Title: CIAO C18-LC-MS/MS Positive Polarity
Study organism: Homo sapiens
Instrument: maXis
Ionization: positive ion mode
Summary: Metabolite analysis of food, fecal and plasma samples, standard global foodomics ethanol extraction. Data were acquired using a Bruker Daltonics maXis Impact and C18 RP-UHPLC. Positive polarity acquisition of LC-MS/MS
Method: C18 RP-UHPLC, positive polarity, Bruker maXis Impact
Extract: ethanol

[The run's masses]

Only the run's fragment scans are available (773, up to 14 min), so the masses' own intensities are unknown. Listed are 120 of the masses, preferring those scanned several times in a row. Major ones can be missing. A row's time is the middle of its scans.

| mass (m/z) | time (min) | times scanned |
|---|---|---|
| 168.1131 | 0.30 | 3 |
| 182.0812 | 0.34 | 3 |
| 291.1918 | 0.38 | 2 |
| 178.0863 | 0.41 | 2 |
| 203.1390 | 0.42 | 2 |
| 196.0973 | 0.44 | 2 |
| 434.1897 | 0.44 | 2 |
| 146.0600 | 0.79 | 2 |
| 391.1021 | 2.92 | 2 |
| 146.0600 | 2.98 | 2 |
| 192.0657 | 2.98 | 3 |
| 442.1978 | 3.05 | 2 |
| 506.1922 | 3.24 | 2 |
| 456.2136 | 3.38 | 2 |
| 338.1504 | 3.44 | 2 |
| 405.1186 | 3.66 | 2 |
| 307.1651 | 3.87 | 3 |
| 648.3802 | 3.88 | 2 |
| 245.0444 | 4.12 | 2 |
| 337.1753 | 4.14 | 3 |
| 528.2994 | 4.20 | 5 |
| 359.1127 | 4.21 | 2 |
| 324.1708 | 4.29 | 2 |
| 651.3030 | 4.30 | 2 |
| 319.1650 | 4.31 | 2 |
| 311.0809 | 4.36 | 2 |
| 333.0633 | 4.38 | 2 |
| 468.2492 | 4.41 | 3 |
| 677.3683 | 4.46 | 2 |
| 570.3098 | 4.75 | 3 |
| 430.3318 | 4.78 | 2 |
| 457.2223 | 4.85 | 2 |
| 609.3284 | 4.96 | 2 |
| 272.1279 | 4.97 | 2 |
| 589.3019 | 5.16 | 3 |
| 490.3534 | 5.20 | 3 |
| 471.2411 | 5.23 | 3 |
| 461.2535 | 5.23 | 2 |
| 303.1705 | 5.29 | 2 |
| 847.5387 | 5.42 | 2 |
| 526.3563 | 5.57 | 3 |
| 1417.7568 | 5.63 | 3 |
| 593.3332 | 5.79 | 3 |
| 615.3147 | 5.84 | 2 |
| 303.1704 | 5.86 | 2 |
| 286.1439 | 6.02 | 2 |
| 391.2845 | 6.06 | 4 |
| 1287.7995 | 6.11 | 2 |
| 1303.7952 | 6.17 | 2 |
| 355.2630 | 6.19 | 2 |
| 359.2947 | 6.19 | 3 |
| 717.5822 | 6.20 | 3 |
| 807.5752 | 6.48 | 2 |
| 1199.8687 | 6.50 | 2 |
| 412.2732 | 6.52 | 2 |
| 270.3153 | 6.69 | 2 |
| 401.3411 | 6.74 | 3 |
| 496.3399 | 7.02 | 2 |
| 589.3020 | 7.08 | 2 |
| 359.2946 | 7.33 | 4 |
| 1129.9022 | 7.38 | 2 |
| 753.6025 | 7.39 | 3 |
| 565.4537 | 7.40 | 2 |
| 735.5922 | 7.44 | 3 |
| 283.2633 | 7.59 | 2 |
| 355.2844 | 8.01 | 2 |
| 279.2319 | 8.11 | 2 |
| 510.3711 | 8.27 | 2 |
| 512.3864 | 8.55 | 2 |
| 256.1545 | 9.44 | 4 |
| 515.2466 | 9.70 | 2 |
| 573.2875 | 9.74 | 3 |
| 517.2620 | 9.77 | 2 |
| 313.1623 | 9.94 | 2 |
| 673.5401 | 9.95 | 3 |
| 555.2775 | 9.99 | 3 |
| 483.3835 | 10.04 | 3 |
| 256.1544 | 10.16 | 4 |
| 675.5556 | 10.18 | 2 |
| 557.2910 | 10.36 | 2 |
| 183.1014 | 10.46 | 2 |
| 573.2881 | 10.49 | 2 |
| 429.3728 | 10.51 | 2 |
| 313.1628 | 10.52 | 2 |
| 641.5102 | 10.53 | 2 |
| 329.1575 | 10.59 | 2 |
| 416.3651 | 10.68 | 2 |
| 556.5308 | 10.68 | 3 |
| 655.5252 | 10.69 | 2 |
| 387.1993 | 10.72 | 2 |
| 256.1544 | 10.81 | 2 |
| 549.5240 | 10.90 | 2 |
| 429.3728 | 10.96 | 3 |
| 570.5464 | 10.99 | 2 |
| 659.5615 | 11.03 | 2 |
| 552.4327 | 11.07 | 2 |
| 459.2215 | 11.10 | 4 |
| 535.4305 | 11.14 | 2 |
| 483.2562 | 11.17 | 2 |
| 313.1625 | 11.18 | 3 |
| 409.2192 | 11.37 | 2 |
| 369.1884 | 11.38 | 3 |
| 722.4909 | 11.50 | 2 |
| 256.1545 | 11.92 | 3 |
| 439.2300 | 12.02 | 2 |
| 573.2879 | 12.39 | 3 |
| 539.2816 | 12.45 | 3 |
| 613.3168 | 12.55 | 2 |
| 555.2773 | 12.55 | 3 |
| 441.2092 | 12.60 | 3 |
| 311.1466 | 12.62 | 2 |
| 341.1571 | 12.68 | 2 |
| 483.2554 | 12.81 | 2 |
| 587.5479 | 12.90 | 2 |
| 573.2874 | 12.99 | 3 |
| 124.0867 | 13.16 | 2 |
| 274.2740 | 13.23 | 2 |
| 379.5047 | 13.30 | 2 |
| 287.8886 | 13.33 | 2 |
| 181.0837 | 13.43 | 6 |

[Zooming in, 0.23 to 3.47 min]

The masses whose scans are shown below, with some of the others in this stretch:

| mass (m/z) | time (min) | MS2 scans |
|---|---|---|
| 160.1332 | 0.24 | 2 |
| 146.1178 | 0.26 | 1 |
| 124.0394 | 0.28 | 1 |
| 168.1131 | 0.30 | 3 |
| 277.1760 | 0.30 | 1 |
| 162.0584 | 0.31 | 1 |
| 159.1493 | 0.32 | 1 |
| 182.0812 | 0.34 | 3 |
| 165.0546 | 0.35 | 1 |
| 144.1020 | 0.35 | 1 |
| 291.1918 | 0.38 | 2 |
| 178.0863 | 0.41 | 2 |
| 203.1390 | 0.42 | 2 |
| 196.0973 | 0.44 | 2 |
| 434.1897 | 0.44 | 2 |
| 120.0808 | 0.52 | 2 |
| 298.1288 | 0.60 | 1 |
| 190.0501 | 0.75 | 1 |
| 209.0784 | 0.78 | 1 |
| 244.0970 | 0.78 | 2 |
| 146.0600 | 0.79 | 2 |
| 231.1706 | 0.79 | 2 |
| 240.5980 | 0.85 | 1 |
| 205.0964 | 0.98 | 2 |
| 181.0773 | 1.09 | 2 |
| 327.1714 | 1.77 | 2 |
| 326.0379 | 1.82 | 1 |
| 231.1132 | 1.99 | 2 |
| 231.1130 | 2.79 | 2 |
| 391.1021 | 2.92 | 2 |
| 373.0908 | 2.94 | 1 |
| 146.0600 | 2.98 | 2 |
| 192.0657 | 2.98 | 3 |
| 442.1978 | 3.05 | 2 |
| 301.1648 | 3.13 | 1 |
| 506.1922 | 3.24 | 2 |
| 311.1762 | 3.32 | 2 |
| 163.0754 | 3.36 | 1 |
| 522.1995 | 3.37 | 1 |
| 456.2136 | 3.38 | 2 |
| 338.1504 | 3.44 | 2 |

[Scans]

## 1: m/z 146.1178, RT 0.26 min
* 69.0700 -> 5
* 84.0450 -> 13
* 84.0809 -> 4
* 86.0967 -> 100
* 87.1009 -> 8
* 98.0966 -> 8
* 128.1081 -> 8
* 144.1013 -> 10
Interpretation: The ion is C7H16NO2+. (p = 1.00). Class: Carboxylic acids and derivatives.
Peaks:
  69.0700 C5H9+ loss of C2H7NO2
  84.0450 C4H6NO+
  84.0809 C5H10N+ loss of C2H6O2
  86.0967 C5H12N+ loss of C2H4O2
  98.0966 C6H12N+ loss of CH4O2
  128.1081 C7H14NO+ loss of H2O

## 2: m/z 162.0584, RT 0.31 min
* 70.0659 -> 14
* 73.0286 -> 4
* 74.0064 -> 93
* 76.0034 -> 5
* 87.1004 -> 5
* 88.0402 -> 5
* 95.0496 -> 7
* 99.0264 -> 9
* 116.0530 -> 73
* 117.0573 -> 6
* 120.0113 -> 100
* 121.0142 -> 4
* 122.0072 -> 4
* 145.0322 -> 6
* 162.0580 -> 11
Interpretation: Likely formula C6H11NO2S ([M+H]+, ion C6H12NO2S+). (p = 0.98). Class: Carboxylic acids and derivatives.
Peaks:
  70.0659 C4H8N+ loss of C2H4O2S
  73.0286 C3H5O2+ loss of C3H7NS
  74.0064 C2H4NS+ loss of C4H8O2
  88.0402 C3H6NO2+ loss of C3H6S
  95.0496 C6H7O+
  99.0264 C5H7S+ loss of CH5NO2
  116.0530 C5H10NS+ loss of CH2O2
  120.0113 C3H6NO2S+ loss of C3H6
  145.0322 C6H9O2S+ loss of NH3
  162.0580 C6H12NO2S+ precursor
Chance of each structure for C6H11NO2S [M+H]+:
  S-allyl-L-cysteine, C=CCSCC(N)C(=O)O: 37%
  something else: 63%

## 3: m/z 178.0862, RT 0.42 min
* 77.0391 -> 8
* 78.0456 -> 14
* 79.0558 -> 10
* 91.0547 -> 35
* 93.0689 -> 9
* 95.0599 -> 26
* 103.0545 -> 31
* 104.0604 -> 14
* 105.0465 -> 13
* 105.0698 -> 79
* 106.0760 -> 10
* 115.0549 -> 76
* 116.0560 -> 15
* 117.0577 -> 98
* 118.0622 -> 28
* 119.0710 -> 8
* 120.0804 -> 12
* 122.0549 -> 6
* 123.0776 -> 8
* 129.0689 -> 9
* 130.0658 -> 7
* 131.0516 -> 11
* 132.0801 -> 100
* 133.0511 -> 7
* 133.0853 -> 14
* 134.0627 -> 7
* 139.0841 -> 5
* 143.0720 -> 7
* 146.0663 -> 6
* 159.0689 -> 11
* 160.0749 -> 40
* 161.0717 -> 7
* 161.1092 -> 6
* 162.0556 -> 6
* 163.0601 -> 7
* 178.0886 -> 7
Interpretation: The ion is C10H12NO2+. (p = 1.00).
Peaks:
  77.0391 C6H5+ loss of C4H7NO2
  78.0456 C6H6+•
  91.0547 C7H7+ loss of C3H5NO2
  103.0545 C8H7+ loss of C2H5NO2
  105.0698 C8H9+ loss of C2H3NO2
  115.0549 C9H7+ loss of CH5NO2
  117.0577 C8H7N+•
  120.0804 C8H10N+ loss of C2H2O2
  130.0658 C9H8N+ loss of CH4O2
  132.0801 C9H10N+ loss of CH2O2
  159.0689 C10H9NO+•
  160.0749 C10H10NO+ loss of H2O
  162.0556 C9H8NO2+ loss of CH4

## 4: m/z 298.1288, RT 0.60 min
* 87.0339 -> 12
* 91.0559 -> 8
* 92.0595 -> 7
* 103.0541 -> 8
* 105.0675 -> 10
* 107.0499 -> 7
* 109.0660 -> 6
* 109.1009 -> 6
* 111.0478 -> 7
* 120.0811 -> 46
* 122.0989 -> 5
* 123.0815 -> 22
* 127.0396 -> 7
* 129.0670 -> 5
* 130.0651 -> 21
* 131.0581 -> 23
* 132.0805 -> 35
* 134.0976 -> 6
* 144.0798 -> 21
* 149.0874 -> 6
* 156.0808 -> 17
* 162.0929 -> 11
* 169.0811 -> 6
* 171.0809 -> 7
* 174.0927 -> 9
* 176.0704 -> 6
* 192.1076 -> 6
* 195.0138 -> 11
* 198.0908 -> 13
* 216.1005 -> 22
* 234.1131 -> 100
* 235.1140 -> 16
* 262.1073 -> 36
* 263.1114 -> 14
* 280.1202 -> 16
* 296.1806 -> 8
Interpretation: Likely formula C14H19NO6 ([M+H]+, ion C14H20NO6+). (p = 0.96). Class: Carboxylic acids and derivatives.
Peaks:
  103.0541 C8H7+ loss of C6H13NO6
  107.0499 C7H7O+ loss of C7H13NO5
  109.1009 C8H13+ loss of C6H7NO6
  120.0811 C8H10N+ loss of C6H10O6
  127.0396 C6H7O3+ loss of C8H13NO3
  130.0651 C9H8N+ loss of C5H12O6
  132.0805 C9H10N+ loss of C5H10O6
  156.0808 C11H10N+
  171.0809 C12H11O+
  176.0704 C10H10NO2+ loss of C4H10O4
  198.0908 C13H12NO+
  234.1131 C13H16NO3+ loss of CH2O2 + H2O
  262.1073 C14H16NO4+ loss of 2 H2O
Chance of each structure for C14H19NO6 [M+H]+:
  O=C(O)C(Cc1ccccc1)NCC1(O)OCC(O)C1O: 28%
  O=CC(NC(Cc1ccccc1)C(=O)O)C(O)C(O)CO (in silico): 5%
  O=C(O)C(Cc1ccccc1)N=CC(O)C(O)C(O)CO (in silico): 3%
  something else: 64%

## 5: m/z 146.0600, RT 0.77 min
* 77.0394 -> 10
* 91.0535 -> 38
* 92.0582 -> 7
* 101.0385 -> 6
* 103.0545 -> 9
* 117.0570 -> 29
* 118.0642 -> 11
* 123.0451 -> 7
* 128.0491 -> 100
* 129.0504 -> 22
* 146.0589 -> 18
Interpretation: The ion is C9H8NO+. (p = 1.00). Class: Isoquinolines and derivatives.
Peaks:
  77.0394 C6H5+ loss of C3H3NO
  91.0535 C7H7+ loss of C2HNO
  101.0385 C8H5+ loss of CH3NO
  103.0545 C8H7+ loss of HNCO
  117.0570 C8H7N+•
  128.0491 C9H6N+ loss of H2O
  146.0589 C9H8NO+ precursor

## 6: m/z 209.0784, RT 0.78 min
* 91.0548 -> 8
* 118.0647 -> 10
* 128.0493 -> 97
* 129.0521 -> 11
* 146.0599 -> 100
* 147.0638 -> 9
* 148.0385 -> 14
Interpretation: Small ions: 128.0493 C9H6N+. No confident formula. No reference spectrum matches.

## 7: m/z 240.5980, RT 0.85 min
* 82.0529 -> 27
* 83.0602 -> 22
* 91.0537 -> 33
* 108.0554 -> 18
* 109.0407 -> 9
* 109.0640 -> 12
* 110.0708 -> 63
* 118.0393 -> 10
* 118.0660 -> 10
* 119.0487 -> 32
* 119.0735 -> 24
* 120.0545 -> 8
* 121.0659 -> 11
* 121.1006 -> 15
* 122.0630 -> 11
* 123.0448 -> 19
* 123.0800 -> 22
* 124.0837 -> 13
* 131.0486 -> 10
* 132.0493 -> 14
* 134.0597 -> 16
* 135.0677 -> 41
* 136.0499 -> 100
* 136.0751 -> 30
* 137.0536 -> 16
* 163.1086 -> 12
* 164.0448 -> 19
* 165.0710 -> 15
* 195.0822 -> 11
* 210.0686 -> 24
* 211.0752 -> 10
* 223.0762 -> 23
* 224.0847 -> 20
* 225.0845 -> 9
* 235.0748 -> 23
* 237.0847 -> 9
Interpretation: No confident formula. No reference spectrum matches.

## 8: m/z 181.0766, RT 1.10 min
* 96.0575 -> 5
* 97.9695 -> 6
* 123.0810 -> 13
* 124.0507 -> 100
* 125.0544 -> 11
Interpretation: No confident formula. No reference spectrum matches.

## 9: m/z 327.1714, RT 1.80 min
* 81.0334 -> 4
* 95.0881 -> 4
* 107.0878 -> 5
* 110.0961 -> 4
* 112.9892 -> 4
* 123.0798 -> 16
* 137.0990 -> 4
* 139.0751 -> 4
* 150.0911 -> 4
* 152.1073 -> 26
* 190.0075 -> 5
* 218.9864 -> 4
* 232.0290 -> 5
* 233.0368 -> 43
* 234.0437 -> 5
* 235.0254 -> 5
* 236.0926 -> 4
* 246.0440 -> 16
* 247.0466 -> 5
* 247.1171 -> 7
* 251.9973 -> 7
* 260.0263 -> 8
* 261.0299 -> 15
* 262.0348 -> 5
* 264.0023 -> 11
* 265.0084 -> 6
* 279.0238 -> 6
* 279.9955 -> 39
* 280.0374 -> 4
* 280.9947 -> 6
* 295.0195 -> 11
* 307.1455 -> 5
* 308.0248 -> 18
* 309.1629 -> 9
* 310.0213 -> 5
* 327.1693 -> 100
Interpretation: Small ions: 152.1073 C9H14NO+, 150.0911 C9H12NO+, 110.0961 C7H12N+, 81.0334 C5H5O+. No confident formula. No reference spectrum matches.

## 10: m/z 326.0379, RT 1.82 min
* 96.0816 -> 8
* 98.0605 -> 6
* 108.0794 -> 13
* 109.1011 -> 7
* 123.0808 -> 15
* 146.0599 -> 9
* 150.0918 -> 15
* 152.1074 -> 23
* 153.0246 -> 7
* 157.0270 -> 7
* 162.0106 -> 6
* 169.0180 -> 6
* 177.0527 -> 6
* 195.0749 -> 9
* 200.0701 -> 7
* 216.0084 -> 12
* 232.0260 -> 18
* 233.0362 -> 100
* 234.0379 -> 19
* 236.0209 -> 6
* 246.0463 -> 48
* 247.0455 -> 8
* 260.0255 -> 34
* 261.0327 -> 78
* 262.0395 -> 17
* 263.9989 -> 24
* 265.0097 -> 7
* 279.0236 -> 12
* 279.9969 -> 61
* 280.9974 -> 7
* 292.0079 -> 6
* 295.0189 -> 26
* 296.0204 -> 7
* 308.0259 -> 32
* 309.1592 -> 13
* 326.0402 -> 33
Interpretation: [M+H]+ of C11H11N5O3S2, probably Urothion, CSc1c(C(O)CO)sc2nc3nc(N)[nH]c(=O)c3nc12. (p = 0.74).
Peaks:
  98.0605 C5H8NO+
  146.0599 C9H8NO+ loss of C2H4N4O2S2
  150.0918 C9H12NO+ loss of C2N4O2S2
  169.0180 C5H5N4OS+ loss of C6H7NO2S
  233.0362 C9H7N5OS+•
  261.0327 C10H7N5O2S+•
  262.0395 C10H8N5O2S+ loss of CH4OS
  279.0236 C10H9N5OS2+•
  279.9969 C9H6N5O2S2+ loss of C2H6O
  295.0189 C10H9N5O2S2+•
  326.0402 C11H12N5O3S2+ precursor
Chance of each structure for C11H11N5O3S2 [M+H]+:
  Urothion, CSc1c(C(O)CO)sc2nc3nc(N)[nH]c(=O)c3nc12: 74%
  something else: 26%

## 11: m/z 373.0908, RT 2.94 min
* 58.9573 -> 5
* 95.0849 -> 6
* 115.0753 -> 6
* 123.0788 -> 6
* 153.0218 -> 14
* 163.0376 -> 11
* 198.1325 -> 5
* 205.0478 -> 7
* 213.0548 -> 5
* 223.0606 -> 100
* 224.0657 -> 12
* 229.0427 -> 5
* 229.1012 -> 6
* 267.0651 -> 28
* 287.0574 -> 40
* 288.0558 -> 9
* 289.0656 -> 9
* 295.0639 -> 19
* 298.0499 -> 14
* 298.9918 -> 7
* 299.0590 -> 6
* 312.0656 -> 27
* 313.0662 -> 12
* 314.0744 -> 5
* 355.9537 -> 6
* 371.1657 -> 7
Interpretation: Best ion formula, uncertain: C19H17O8+. This ion alone may not settle the call.

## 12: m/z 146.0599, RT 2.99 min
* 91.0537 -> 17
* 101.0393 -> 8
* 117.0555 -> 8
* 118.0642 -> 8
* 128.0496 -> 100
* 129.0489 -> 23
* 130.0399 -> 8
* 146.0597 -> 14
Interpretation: The ion is C9H8NO+. May be an in-source fragment. (p = 0.97).
Peaks:
  91.0537 C7H7+ loss of C2HNO
  101.0393 C8H5+ loss of CH3NO
  128.0496 C9H6N+ loss of H2O
  146.0597 C9H8NO+ precursor

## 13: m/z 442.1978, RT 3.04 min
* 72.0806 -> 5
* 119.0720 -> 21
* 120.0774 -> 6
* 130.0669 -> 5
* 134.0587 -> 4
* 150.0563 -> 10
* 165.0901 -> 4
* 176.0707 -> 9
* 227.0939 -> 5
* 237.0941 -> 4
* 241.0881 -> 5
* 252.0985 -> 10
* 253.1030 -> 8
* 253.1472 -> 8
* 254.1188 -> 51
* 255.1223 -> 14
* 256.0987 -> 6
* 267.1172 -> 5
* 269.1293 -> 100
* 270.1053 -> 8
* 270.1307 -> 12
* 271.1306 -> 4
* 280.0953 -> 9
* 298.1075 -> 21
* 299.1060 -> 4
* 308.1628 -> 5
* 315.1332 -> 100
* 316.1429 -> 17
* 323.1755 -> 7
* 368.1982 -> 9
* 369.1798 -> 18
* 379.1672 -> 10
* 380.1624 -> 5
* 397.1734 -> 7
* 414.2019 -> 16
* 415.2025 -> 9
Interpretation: Likely formula C23H27N3O6 ([M+H]+, ion C23H28N3O6+). (p = 0.94).
Peaks:
  72.0806 C4H10N+
  176.0707 C10H10NO2+
  252.0985 C11H14N3O4+ loss of C12H14O2
  254.1188 C16H16NO2+ loss of C7H12N2O4
  267.1172 C21H15+
  269.1293 C16H17N2O2+ loss of C7H11NO4
  298.1075 C17H16NO4+ loss of C6H12N2O2
  316.1429 C17H20N2O4+•
  323.1755 C20H23N2O2+ loss of C3H5NO4
  414.2019 C22H28N3O5+ loss of CO
Chance of each structure for C23H27N3O6 [M+H]+:
  CC(C)C1NC(=O)C(N)Cc2ccc(O)c(c2)Oc2ccc(cc2)CC(C(=O)O)NC1=O (in silico): 17%
  something else: 83%

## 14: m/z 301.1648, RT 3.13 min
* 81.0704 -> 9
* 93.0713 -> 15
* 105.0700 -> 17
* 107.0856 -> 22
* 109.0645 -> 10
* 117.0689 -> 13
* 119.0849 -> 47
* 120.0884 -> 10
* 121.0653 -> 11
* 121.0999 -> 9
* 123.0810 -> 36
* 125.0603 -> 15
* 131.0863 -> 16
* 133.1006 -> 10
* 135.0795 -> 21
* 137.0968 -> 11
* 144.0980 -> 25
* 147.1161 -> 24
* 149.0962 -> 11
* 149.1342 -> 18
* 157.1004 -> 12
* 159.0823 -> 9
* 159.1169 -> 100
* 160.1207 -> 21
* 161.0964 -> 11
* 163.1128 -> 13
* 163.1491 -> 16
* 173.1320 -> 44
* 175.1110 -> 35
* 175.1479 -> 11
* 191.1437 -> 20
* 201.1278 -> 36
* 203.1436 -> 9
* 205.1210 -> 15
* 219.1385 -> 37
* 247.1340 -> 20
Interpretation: Best ion formula, uncertain: C15H25O6+. (p = 0.79).
Peaks:
  81.0704 C6H9+
  105.0700 C8H9+ loss of C7H16O6
  107.0856 C8H11+ loss of C7H14O6
  109.0645 C7H9O+ loss of C8H16O5
  119.0849 C9H11+ loss of C6H14O6
  121.0653 C8H9O+ loss of C7H16O5
  125.0603 C7H9O2+ loss of C8H16O4
  131.0863 C10H11+
  133.1006 C10H13+ loss of C5H12O6
  137.0968 C9H13O+ loss of C6H12O5
  147.1161 C11H15+ loss of C4H10O6
  149.0962 C10H13O+ loss of C5H12O5
  157.1004 C12H13+
  159.1169 C12H15+
  161.0964 C11H13O+
  163.1128 C11H15O+ loss of C4H10O5
  163.1491 C12H19+ loss of C3H6O6
  173.1320 C13H17+
  175.1110 C12H15O+
  175.1479 C13H19+ loss of C2H6O6
  191.1437 C13H19O+ loss of C2H6O5
  201.1278 C14H17O+
  203.1436 C14H19O+
  219.1385 C14H19O2+
  247.1340 C15H19O3+ loss of 3 H2O

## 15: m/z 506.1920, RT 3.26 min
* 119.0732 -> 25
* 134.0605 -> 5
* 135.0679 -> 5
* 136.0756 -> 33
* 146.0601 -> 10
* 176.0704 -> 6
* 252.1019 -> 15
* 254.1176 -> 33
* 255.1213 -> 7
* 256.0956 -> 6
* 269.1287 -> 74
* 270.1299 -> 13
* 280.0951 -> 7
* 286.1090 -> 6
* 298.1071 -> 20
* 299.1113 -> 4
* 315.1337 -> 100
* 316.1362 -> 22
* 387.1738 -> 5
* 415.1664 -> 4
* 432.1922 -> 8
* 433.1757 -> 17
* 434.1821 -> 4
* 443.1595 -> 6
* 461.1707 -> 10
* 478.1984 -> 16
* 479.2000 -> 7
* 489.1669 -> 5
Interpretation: Likely formula C27H27N3O7 ([M+H]+, ion C27H28N3O7+). (p = 0.99).
Peaks:
  119.0732 C8H9N+•
  134.0605 C8H8NO+
  136.0756 C8H10NO+
  146.0601 C9H8NO+
  176.0704 C10H10NO2+
  252.1019 C16H14NO2+
  254.1176 C16H16NO2+
  269.1287 C16H17N2O2+
  298.1071 C17H16NO4+
  315.1337 C17H19N2O4+ loss of C10H9NO3
  415.1664 C25H23N2O4+ loss of C2H5NO3
  432.1922 C25H26N3O4+ loss of C2H2O3
  433.1757 C25H25N2O5+ loss of C2H3NO2
  443.1595 C26H23N2O5+ loss of CH5NO2
  461.1707 C26H25N2O6+ loss of CH3NO
  478.1984 C26H28N3O6+ loss of CO
  489.1669 C27H25N2O7+ loss of NH3
Chance of each structure for C27H27N3O7 [M+H]+:
  NC1Cc2ccc(O)c(c2)Oc2ccc(cc2)CC(C(=O)O)NC(=O)C(Cc2ccc(O)cc2)NC1=O (in silico): 14%
  NC1Cc2ccc(cc2)Oc2cc(ccc2O)CC(C(=O)O)N=C(O)C(Cc2ccc(O)cc2)N=C1O (in silico): 3%
  something else: 83%

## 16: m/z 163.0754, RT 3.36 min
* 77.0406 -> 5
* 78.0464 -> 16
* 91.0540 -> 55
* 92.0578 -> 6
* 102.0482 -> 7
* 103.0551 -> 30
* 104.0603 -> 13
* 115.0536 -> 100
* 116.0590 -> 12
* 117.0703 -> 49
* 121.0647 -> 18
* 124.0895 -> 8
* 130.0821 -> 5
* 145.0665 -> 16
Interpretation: The ion is C10H11O2+. May be an in-source fragment. (p = 1.00).
Peaks:
  78.0464 C6H6+•
  91.0540 C7H7+ loss of C3H4O2
  103.0551 C8H7+ loss of C2H4O2
  115.0536 C9H7+ loss of CH4O2
  117.0703 C9H9+ loss of CH2O2
  121.0647 C8H9O+ loss of C2H2O

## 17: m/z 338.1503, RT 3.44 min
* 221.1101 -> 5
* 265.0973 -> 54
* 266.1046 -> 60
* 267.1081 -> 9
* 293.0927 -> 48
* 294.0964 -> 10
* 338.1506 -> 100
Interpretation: [M+H]+, C19H19N3O3, Cc1ccc2nc(-c3ccc(C(=O)O)cc3)c(CC(=O)N(C)C)n2c1, Zolpidem carboxylic acid [level 2]. Belongs to Azoles.
Peaks:
  265.0973 C16H13N2O2+ loss of C3H7NO
  266.1046 C16H14N2O2+•
  293.0927 C17H13N2O3+ loss of C2H7N
  338.1506 C19H20N3O3+ precursor

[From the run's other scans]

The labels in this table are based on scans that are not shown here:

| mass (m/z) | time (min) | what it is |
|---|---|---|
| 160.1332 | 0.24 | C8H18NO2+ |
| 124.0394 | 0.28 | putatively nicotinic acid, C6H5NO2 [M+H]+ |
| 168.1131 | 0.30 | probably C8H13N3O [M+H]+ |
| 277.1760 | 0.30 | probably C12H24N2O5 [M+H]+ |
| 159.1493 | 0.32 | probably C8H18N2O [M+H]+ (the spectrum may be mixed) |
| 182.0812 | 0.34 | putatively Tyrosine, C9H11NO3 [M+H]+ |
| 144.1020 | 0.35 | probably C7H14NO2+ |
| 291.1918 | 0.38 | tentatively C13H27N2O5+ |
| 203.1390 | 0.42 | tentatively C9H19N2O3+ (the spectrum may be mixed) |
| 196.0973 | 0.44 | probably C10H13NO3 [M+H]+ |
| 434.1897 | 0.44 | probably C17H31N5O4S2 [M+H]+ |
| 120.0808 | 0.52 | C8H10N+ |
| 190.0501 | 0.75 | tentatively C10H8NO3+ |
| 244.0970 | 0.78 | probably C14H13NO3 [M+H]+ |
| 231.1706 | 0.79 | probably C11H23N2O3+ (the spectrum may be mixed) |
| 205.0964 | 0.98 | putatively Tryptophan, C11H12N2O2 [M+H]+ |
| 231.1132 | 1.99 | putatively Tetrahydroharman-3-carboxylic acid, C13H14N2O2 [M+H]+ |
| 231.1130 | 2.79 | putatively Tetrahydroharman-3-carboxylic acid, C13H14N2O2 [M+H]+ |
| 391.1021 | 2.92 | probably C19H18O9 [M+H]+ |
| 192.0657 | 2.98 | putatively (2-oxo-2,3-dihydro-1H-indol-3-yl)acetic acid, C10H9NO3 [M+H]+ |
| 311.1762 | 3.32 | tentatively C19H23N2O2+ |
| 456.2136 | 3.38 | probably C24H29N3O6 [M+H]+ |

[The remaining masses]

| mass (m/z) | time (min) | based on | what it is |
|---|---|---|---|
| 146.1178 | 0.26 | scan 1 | C7H16NO2+ |
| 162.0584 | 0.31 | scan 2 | probably C6H11NO2S [M+H]+ |
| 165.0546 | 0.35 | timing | probably [M+H-NH3]+ of the molecule that gives 182.0812 (putatively Tyrosine) |
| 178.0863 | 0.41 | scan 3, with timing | probably [M+H-H2O]+ of the molecule that gives 196.0973 (C10H13NO3) |
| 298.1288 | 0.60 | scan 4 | probably C14H19NO6 [M+H]+ |
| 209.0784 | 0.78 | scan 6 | unassigned |
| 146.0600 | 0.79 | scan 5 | C9H8NO+ |
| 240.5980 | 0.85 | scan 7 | unassigned |
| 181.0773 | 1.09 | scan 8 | unassigned |
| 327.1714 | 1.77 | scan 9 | unassigned |
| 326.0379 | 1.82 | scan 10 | likely Urothion, C11H11N5O3S2 [M+H]+ |
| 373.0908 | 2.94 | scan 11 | tentatively C19H17O8+ |
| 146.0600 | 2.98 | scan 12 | probably C9H8NO+ |
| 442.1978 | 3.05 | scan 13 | probably C23H27N3O6 [M+H]+ |
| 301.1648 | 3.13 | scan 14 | tentatively C15H25O6+ |
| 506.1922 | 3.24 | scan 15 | probably C27H27N3O7 [M+H]+ |
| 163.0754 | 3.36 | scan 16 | C10H11O2+ |
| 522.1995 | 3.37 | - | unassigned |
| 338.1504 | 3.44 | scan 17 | putatively Zolpidem carboxylic acid, C19H19N3O3 [M+H]+ |

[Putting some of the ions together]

- At 0.34 min, 2 masses probably come from one molecule, putatively Tyrosine (C9H11NO3): 182.0812 [M+H]+ and 165.0546 [M+H-NH3]+.
- At 0.44 min, 2 masses probably come from one molecule, C10H13NO3: 196.0973 [M+H]+ and 178.0863 [M+H-H2O]+.